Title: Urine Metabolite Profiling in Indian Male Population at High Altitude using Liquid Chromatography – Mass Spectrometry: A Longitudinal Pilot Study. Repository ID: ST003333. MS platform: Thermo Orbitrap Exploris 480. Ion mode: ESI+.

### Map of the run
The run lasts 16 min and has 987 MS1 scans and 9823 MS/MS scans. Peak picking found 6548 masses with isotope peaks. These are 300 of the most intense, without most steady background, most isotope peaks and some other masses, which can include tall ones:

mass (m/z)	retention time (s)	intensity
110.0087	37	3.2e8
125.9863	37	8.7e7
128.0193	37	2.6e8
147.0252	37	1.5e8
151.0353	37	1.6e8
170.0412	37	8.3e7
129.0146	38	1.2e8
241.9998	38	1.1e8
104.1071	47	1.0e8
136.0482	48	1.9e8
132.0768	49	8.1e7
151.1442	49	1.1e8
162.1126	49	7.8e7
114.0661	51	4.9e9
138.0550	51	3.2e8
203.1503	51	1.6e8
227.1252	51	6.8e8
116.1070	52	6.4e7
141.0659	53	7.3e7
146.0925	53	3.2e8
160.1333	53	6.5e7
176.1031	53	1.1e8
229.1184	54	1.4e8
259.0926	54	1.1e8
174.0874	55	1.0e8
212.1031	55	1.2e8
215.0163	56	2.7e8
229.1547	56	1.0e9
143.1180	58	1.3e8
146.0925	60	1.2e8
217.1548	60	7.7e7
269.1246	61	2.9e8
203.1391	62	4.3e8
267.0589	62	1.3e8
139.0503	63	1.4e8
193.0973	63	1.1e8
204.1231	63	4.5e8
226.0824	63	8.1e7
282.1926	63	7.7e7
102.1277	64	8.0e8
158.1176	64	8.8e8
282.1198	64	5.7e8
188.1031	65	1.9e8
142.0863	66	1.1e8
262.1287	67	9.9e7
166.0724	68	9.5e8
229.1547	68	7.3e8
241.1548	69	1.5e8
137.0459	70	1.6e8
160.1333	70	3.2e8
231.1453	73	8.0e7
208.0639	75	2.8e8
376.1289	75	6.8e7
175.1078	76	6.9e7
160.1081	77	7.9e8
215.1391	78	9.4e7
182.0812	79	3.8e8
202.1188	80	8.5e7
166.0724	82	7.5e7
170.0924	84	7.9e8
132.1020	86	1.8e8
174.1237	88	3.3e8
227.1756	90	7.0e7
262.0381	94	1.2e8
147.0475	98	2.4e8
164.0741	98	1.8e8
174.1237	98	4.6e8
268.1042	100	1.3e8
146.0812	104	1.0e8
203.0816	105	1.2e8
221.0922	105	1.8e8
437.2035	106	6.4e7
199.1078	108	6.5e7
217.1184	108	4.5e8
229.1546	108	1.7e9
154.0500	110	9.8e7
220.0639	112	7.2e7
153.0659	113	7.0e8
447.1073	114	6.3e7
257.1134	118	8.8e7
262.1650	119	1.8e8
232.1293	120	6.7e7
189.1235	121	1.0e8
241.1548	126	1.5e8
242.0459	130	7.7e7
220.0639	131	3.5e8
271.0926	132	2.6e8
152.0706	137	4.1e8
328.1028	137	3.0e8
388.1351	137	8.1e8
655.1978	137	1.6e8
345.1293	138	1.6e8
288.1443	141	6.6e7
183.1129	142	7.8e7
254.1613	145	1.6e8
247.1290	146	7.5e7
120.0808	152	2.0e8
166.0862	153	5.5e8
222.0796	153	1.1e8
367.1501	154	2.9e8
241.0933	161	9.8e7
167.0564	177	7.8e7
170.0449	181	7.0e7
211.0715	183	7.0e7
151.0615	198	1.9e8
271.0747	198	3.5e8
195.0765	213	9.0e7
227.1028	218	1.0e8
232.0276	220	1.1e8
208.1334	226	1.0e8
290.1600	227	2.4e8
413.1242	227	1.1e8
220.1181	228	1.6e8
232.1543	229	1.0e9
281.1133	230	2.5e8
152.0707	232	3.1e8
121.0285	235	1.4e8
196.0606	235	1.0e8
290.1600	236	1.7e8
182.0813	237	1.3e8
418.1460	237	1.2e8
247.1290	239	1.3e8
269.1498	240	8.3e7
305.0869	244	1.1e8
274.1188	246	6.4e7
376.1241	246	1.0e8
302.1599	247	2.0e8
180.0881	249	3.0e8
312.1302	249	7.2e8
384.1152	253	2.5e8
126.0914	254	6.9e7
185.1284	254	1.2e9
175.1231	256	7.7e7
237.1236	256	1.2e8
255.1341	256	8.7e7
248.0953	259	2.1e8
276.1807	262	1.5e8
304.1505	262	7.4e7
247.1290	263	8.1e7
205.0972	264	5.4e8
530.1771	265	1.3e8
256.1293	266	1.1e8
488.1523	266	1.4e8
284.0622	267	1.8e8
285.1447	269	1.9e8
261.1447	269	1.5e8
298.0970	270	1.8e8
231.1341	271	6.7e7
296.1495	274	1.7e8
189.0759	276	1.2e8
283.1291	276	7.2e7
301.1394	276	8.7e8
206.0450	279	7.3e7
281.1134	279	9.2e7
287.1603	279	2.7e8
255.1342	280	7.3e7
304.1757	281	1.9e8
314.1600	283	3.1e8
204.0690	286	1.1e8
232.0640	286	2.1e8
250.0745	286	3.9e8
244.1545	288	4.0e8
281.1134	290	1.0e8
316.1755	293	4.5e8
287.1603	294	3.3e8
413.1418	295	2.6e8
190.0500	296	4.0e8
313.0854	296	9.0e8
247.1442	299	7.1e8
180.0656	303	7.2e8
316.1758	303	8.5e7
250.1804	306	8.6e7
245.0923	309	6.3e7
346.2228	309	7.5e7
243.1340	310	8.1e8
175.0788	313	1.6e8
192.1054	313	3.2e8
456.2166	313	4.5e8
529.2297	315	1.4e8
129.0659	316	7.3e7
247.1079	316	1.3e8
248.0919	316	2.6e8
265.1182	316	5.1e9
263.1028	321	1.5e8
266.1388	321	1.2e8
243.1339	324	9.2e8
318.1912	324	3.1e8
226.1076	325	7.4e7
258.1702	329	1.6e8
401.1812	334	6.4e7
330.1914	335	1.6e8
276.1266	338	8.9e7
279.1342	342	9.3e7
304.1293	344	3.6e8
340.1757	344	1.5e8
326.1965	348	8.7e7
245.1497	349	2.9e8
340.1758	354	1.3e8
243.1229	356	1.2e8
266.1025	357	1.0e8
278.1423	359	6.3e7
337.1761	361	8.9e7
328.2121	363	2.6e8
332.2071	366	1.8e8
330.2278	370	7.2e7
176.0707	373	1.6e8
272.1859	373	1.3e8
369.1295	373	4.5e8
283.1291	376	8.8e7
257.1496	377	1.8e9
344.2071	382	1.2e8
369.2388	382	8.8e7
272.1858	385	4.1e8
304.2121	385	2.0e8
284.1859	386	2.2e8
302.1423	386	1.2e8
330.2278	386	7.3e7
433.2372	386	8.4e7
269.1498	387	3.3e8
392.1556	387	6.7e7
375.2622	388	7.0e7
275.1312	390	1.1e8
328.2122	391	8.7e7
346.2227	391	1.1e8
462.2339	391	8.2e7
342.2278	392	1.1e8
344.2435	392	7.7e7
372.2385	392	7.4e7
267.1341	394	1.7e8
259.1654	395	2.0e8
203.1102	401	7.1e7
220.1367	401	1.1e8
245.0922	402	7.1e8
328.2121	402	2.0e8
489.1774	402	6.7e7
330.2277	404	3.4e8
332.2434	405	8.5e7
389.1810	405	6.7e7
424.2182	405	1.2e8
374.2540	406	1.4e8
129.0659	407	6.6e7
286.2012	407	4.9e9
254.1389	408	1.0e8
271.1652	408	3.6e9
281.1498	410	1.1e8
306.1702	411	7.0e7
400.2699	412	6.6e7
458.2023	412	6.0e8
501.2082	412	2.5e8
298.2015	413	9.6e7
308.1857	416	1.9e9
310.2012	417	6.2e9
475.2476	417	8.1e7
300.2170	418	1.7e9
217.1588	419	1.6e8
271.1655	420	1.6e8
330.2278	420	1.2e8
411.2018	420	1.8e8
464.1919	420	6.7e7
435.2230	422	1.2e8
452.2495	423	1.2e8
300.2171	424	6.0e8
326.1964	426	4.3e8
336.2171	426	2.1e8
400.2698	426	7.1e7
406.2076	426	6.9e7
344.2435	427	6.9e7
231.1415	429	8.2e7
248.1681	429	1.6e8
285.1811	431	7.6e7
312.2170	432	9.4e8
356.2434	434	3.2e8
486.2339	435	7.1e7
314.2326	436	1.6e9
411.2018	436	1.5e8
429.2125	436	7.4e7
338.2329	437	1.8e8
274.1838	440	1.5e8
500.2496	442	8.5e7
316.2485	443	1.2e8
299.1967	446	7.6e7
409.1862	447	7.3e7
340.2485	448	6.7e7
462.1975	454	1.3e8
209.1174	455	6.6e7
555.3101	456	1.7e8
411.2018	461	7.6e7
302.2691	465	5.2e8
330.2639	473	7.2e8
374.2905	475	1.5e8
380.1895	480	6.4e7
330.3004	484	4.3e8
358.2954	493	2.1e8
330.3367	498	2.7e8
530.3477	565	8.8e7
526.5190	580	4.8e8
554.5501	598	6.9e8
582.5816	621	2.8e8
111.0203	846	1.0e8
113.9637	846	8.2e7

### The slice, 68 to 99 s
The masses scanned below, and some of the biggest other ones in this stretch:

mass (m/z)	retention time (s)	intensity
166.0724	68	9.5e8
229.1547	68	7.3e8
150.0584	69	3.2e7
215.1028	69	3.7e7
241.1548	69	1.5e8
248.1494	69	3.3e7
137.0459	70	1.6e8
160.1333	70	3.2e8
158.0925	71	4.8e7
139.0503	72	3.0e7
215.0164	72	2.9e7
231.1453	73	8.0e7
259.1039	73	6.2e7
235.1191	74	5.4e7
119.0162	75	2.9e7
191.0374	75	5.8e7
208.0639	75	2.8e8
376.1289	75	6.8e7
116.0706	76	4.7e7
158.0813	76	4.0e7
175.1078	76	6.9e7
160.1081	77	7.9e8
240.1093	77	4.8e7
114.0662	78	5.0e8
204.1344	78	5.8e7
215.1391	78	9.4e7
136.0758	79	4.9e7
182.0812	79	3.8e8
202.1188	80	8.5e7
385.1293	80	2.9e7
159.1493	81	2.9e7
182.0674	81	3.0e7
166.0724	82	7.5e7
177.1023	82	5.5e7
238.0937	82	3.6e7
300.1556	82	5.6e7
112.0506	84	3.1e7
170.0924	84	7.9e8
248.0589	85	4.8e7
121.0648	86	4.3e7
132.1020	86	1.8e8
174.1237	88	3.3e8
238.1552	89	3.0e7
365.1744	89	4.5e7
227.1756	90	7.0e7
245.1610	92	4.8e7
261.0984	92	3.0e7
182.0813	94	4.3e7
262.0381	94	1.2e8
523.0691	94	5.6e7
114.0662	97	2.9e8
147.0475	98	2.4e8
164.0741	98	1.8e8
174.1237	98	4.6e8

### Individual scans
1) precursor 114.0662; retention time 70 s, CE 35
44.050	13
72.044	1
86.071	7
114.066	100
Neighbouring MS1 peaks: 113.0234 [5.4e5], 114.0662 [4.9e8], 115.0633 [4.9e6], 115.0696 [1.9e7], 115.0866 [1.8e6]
C4H8N3O+; most likely C4H7N3O as [M+H]+. No structure assigned.
Ranked candidates for C4H7N3O [M+H]+:
- Creatinine, CN1CC(=O)NC1=N (0.36)
- other (0.64)
Fragment ions:
- 44.050 C2H6N+
- 72.044 C3H6NO+
- 86.071 C3H8N3+
- 114.066 precursor

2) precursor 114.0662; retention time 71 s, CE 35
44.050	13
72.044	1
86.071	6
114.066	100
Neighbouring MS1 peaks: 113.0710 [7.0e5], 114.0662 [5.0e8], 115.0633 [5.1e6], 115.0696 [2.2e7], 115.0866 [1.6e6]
C4H8N3O+; most likely C4H7N3O as [M+H]+. No structure assigned.
Ranked candidates for C4H7N3O [M+H]+:
- Creatinine, CN1CC(=O)NC1=N (0.36)
- other (0.64)
Fragment ions:
- 44.050 C2H6N+
- 72.044 C3H6NO+
- 86.071 C3H8N3+
- 114.066 precursor

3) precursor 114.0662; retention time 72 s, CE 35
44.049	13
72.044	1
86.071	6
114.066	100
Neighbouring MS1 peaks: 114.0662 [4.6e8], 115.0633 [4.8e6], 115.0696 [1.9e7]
C4H8N3O+; most likely C4H7N3O as [M+H]+. No structure assigned.
Ranked candidates for C4H7N3O [M+H]+:
- Creatinine, CN1CC(=O)NC1=N (0.36)
- other (0.64)
Fragment ions:
- 44.049 C2H6N+
- 72.044 C3H6NO+
- 86.071 C3H8N3+
- 114.066 precursor

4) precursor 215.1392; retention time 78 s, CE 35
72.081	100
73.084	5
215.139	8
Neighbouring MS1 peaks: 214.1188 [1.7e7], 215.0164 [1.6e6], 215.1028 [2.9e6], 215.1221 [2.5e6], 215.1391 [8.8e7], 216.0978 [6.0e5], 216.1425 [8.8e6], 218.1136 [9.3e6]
C10H19N2O3+; most likely C10H18N2O3 as [M+H]+. No structure assigned. Likely class: Carboxylic acids and derivatives.
Ranked candidates for C10H18N2O3 [M+H]+:
- CC(C(=O)N1CCCC1C(=O)O)N(C)C (0.16)
- Valylproline, CC(C)C(N)C(=O)N1CCCC1C(=O)O (0.04)
- other (0.80)
Fragment ions:
- 72.081 C4H10N+
- 215.139 precursor

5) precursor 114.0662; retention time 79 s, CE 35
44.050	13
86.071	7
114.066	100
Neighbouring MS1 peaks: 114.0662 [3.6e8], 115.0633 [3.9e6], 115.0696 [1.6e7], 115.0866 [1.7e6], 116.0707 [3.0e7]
[M+H]+ of C4H7N3O; a weak lead is Creatinine, CN1CC(=O)NC1=N or something close to it.
Ranked candidates for C4H7N3O [M+H]+:
- Creatinine, CN1CC(=O)NC1=N (0.42)
- other (0.58)
Fragment ions:
- 44.050 C2H6N+
- 86.071 C3H8N3+
- 114.066 precursor

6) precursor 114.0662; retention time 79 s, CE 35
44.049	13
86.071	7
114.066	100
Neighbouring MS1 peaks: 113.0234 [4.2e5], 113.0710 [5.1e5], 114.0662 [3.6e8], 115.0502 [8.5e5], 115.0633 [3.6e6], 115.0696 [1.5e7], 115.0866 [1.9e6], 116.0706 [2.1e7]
[M+H]+ of C4H7N3O; a weak lead is Creatinine, CN1CC(=O)NC1=N or something close to it.
Ranked candidates for C4H7N3O [M+H]+:
- Creatinine, CN1CC(=O)NC1=N (0.42)
- other (0.58)
Fragment ions:
- 44.049 C2H6N+
- 86.071 C3H8N3+
- 114.066 precursor

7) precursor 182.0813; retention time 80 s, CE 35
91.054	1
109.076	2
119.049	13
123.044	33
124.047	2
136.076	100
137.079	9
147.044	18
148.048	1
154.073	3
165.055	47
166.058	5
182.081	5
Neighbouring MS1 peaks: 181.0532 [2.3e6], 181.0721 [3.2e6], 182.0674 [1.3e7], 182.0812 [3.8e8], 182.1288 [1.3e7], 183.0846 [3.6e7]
[M+H]+, C9H11NO3, NC(Cc1ccc(O)cc1)C(=O)O, Tyrosine [level 2]. Belongs to Carboxylic acids and derivatives.
Fragment ions:
- 91.054 C7H7+
- 119.049 C8H7O+
- 123.044 C7H7O2+
- 136.076 C8H10NO+
- 147.044 C9H7O2+
- 165.055 C9H9O3+
- 182.081 precursor

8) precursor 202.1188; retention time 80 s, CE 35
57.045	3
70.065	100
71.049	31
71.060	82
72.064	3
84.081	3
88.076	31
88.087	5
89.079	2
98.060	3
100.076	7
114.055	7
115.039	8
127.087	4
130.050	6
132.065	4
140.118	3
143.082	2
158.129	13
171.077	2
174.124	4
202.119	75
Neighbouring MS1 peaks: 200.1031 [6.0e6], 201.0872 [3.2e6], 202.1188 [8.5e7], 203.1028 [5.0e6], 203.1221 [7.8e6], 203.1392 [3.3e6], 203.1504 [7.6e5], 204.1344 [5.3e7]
C8H15N3O3, [M+H]+: 2-Oxo-5-(3,3-dimethylguanidine-1-yl)pentanoic acid or an isomer (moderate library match). CN(C)C(=N)NCCCC(=O)C(=O)O.
Fragment ions:
- 70.065 C4H8N+
- 71.060 C3H7N2+
- 88.087 C3H10N3+
- 114.055 C5H8NO2+
- 115.039 C5H7O3+
- 140.118 C7H14N3+
- 158.129 C7H16N3O+
- 174.124 C7H16N3O2+
- 202.119 precursor

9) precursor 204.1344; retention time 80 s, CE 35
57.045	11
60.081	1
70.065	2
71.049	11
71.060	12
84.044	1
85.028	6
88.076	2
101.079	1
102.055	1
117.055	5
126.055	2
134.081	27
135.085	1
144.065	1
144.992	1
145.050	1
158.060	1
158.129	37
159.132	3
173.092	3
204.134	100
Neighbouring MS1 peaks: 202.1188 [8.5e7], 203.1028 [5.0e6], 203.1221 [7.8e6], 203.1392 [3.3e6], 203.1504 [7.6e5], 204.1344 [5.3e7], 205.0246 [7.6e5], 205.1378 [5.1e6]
C8H18N3O3+; most likely C8H17N3O3 as [M+H]+. No structure assigned.
Ranked candidates for C8H17N3O3 [M+H]+:
- CN=C(NC)NCCCC(O)C(=O)O (in silico) (0.22)
- other (0.78)
Fragment ions:
- 57.045 C2H5N2+
- 70.065 C4H8N+
- 71.049 C4H7O+
- 71.060 C3H7N2+
- 85.028 C4H5O2+
- 88.076 C4H10NO+
- 117.055 C5H9O3+
- 126.055 C6H8NO2+
- 134.081 C5H12NO3+
- 158.129 C7H16N3O+
- 173.092 C7H13N2O3+
- 204.134 precursor

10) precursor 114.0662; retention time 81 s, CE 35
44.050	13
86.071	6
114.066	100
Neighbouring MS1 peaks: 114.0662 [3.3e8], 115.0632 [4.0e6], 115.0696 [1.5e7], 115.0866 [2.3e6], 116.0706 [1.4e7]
[M+H]+ of C4H7N3O, probably Creatinine, CN1CC(=O)NC1=N.
Ranked candidates for C4H7N3O [M+H]+:
- Creatinine, CN1CC(=O)NC1=N (0.85)
- other (0.15)
Fragment ions:
- 44.050 C2H6N+
- 86.071 C3H8N3+
- 114.066 precursor

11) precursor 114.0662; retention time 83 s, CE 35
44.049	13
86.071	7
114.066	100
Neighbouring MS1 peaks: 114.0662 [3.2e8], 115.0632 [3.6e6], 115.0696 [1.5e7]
[M+H]+ of C4H7N3O, probably Creatinine, CN1CC(=O)NC1=N.
Ranked candidates for C4H7N3O [M+H]+:
- Creatinine, CN1CC(=O)NC1=N (0.85)
- other (0.15)
Fragment ions:
- 44.049 C2H6N+
- 86.071 C3H8N3+
- 114.066 precursor

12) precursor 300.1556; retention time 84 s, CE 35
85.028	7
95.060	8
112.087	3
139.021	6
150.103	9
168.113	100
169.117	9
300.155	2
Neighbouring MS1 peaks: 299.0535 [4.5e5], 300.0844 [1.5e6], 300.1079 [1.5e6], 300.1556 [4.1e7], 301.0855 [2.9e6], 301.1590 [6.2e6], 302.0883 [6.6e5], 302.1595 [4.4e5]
C13H22N3O5+; most likely C13H21N3O5 as [M+H]+. No structure assigned.
Ranked candidates for C13H21N3O5 [M+H]+:
- CCC(=O)NCCc1cn(C2OC(CO)C(O)C2O)cn1 (0.35)
- other (0.65)
Fragment ions:
- 85.028 C4H5O2+
- 95.060 C5H7N2+
- 150.103 C8H12N3+
- 168.113 C8H14N3O+
- 300.155 precursor

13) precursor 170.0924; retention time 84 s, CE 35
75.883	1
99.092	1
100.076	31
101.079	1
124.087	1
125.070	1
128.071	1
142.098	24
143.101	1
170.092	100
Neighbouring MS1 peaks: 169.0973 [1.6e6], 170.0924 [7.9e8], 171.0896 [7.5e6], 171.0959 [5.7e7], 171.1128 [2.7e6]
C7H12N3O2+; most likely C7H11N3O2 as [M+H]+. No structure assigned.
Fragment ions:
- 100.076 C5H10NO+
- 128.071 C6H10NO2+
- 142.098 C6H12N3O+
- 170.092 precursor

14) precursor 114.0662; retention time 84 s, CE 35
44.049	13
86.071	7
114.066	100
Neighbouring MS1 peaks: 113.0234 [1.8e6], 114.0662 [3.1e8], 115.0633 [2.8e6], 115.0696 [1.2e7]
[M+H]+ of C4H7N3O, probably Creatinine, CN1CC(=O)NC1=N.
Ranked candidates for C4H7N3O [M+H]+:
- Creatinine, CN1CC(=O)NC1=N (0.85)
- other (0.15)
Fragment ions:
- 44.049 C2H6N+
- 86.071 C3H8N3+
- 114.066 precursor

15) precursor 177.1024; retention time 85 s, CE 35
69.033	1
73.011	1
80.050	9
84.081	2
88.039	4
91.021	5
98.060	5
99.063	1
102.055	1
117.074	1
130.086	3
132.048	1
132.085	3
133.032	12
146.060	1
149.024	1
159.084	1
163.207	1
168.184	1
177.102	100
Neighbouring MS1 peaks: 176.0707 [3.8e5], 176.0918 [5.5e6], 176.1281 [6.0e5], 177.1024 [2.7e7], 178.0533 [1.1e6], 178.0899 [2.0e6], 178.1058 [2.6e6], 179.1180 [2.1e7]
C10H13N2O+; most likely C10H12N2O as [M+H]+. No structure assigned.

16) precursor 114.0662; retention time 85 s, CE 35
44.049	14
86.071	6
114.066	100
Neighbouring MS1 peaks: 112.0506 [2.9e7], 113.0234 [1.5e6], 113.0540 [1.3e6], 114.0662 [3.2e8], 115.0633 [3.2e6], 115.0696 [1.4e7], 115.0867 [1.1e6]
[M+H]+ of C4H7N3O, probably Creatinine, CN1CC(=O)NC1=N.
Ranked candidates for C4H7N3O [M+H]+:
- Creatinine, CN1CC(=O)NC1=N (0.85)
- other (0.15)
Fragment ions:
- 44.049 C2H6N+
- 86.071 C3H8N3+
- 114.066 precursor

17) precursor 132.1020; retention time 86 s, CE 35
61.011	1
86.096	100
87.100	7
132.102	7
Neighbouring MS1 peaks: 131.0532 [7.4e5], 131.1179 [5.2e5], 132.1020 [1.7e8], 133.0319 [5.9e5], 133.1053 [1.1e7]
C6H14NO2+; most likely C6H13NO2 as [M+H]+. No structure assigned. Likely class: Carboxylic acids and derivatives.
Ranked candidates for C6H13NO2 [M+H]+:
- Leucine, CC(C)CC(N)C(=O)O (0.21)
- Isoleucine, CCC(C)C(N)C(=O)O (0.05)
- other (0.74)
Fragment ions:
- 86.096 C5H12N+
- 132.102 precursor

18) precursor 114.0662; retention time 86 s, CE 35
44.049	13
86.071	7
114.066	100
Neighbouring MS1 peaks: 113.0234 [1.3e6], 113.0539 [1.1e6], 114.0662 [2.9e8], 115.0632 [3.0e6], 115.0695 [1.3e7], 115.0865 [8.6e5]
[M+H]+ of C4H7N3O, probably Creatinine, CN1CC(=O)NC1=N.
Ranked candidates for C4H7N3O [M+H]+:
- Creatinine, CN1CC(=O)NC1=N (0.85)
- other (0.15)
Fragment ions:
- 44.049 C2H6N+
- 86.071 C3H8N3+
- 114.066 precursor

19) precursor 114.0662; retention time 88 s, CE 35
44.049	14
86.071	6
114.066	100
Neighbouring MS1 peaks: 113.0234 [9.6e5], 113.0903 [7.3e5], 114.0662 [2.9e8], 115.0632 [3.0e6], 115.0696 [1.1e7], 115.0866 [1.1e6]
[M+H]+ of C4H7N3O, probably Creatinine, CN1CC(=O)NC1=N.
Ranked candidates for C4H7N3O [M+H]+:
- Creatinine, CN1CC(=O)NC1=N (0.85)
- other (0.15)
Fragment ions:
- 44.049 C2H6N+
- 86.071 C3H8N3+
- 114.066 precursor

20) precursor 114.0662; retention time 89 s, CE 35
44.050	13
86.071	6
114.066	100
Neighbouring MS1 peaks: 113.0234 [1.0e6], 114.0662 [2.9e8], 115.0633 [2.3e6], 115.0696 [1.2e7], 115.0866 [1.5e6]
[M+H]+ of C4H7N3O, probably Creatinine, CN1CC(=O)NC1=N.
Ranked candidates for C4H7N3O [M+H]+:
- Creatinine, CN1CC(=O)NC1=N (0.85)
- other (0.15)
Fragment ions:
- 44.050 C2H6N+
- 86.071 C3H8N3+
- 114.066 precursor

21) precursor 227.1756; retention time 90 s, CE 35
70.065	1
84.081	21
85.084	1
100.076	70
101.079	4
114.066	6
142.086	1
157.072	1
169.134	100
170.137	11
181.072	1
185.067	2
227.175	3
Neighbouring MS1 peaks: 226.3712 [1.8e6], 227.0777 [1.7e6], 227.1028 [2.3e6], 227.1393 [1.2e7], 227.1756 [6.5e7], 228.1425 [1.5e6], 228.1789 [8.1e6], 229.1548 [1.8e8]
C12H23N2O2+; most likely C12H22N2O2 as [M+H]+. No structure assigned.
Fragment ions:
- 84.081 C5H10N+
- 100.076 C5H10NO+
- 169.134 C9H17N2O+
- 227.175 precursor

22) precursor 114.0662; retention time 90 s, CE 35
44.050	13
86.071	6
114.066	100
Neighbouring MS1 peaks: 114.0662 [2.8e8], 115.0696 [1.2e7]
[M+H]+ of C4H7N3O, probably Creatinine, CN1CC(=O)NC1=N.
Ranked candidates for C4H7N3O [M+H]+:
- Creatinine, CN1CC(=O)NC1=N (0.85)
- other (0.15)
Fragment ions:
- 44.050 C2H6N+
- 86.071 C3H8N3+
- 114.066 precursor

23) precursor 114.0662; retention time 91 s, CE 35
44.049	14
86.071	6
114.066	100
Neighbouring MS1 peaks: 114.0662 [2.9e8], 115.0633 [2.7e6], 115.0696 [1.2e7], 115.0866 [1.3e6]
[M+H]+ of C4H7N3O, probably Creatinine, CN1CC(=O)NC1=N.
Ranked candidates for C4H7N3O [M+H]+:
- Creatinine, CN1CC(=O)NC1=N (0.85)
- other (0.15)
Fragment ions:
- 44.049 C2H6N+
- 86.071 C3H8N3+
- 114.066 precursor

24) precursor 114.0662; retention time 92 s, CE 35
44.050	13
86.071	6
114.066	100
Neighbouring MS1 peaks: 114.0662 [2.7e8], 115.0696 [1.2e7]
[M+H]+ of C4H7N3O, probably Creatinine, CN1CC(=O)NC1=N.
Ranked candidates for C4H7N3O [M+H]+:
- Creatinine, CN1CC(=O)NC1=N (0.85)
- other (0.15)
Fragment ions:
- 44.050 C2H6N+
- 86.071 C3H8N3+
- 114.066 precursor

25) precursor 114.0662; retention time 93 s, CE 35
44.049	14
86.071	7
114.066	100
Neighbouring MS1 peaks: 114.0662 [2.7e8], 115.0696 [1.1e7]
[M+H]+ of C4H7N3O, probably Creatinine, CN1CC(=O)NC1=N.
Ranked candidates for C4H7N3O [M+H]+:
- Creatinine, CN1CC(=O)NC1=N (0.85)
- other (0.15)
Fragment ions:
- 44.049 C2H6N+
- 86.071 C3H8N3+
- 114.066 precursor

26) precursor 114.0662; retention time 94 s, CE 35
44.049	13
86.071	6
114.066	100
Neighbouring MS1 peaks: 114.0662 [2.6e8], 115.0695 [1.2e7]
[M+H]+ of C4H7N3O, probably Creatinine, CN1CC(=O)NC1=N.
Ranked candidates for C4H7N3O [M+H]+:
- Creatinine, CN1CC(=O)NC1=N (0.85)
- other (0.15)
Fragment ions:
- 44.049 C2H6N+
- 86.071 C3H8N3+
- 114.066 precursor

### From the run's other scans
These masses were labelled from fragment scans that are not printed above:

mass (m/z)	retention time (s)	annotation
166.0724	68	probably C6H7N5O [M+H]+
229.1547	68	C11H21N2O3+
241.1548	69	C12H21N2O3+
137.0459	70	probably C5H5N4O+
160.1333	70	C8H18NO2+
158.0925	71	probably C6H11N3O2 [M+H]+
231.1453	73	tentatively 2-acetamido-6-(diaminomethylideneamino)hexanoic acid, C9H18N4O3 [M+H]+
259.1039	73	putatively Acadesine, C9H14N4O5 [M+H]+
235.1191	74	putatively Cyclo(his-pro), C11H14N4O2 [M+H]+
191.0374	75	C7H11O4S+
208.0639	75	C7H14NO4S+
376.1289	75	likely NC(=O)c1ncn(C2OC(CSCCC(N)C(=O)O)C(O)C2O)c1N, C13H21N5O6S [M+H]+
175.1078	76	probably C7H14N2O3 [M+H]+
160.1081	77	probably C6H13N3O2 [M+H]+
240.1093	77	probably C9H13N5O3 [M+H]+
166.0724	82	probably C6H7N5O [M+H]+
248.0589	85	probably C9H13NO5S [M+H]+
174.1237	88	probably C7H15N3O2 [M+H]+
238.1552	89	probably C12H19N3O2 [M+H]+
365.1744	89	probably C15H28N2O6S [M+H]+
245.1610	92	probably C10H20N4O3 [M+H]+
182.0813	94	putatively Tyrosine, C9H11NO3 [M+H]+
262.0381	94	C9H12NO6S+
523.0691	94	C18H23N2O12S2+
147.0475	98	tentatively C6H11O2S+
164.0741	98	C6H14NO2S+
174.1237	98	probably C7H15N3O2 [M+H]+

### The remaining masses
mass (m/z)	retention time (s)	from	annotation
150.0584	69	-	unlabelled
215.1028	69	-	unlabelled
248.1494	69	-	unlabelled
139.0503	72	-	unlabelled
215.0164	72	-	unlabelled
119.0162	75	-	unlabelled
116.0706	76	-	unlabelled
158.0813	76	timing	probably [M+H-NH3]+ of the molecule that gives 175.1078 (C7H14N2O3)
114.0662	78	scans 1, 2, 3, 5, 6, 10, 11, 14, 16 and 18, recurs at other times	likely Creatinine, C4H7N3O [M+H]+ (perhaps background, or a peak's tail)
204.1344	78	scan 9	probably C8H17N3O3 [M+H]+
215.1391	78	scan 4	probably C10H18N2O3 [M+H]+
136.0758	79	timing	probably an in-source fragment of the molecule that gives 182.0812 (putatively Tyrosine)
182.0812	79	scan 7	putatively Tyrosine, C9H11NO3 [M+H]+
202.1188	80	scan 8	tentatively 2-Oxo-5-(3,3-dimethylguanidine-1-yl)pentanoic acid or an isomer, C8H15N3O3 [M+H]+
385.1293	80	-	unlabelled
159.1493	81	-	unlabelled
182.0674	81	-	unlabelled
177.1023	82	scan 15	probably C10H12N2O [M+H]+
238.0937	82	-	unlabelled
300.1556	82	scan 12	probably C13H21N3O5 [M+H]+
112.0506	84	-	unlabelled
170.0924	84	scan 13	probably C7H11N3O2 [M+H]+
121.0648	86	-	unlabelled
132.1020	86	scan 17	probably C6H13NO2 [M+H]+
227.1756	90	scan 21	probably C12H22N2O2 [M+H]+
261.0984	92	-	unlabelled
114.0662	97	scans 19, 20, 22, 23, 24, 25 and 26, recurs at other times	likely Creatinine, C4H7N3O [M+H]+ (perhaps background, or a peak's tail)

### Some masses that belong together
- At 76 s, 2 masses probably come from one molecule, C7H14N2O3: 175.1078 [M+H]+ and 158.0813 [M+H-NH3]+.
- At 79 s, 2 masses probably come from one molecule, putatively Tyrosine (C9H11NO3): 182.0812 [M+H]+ and 136.0758 fragment.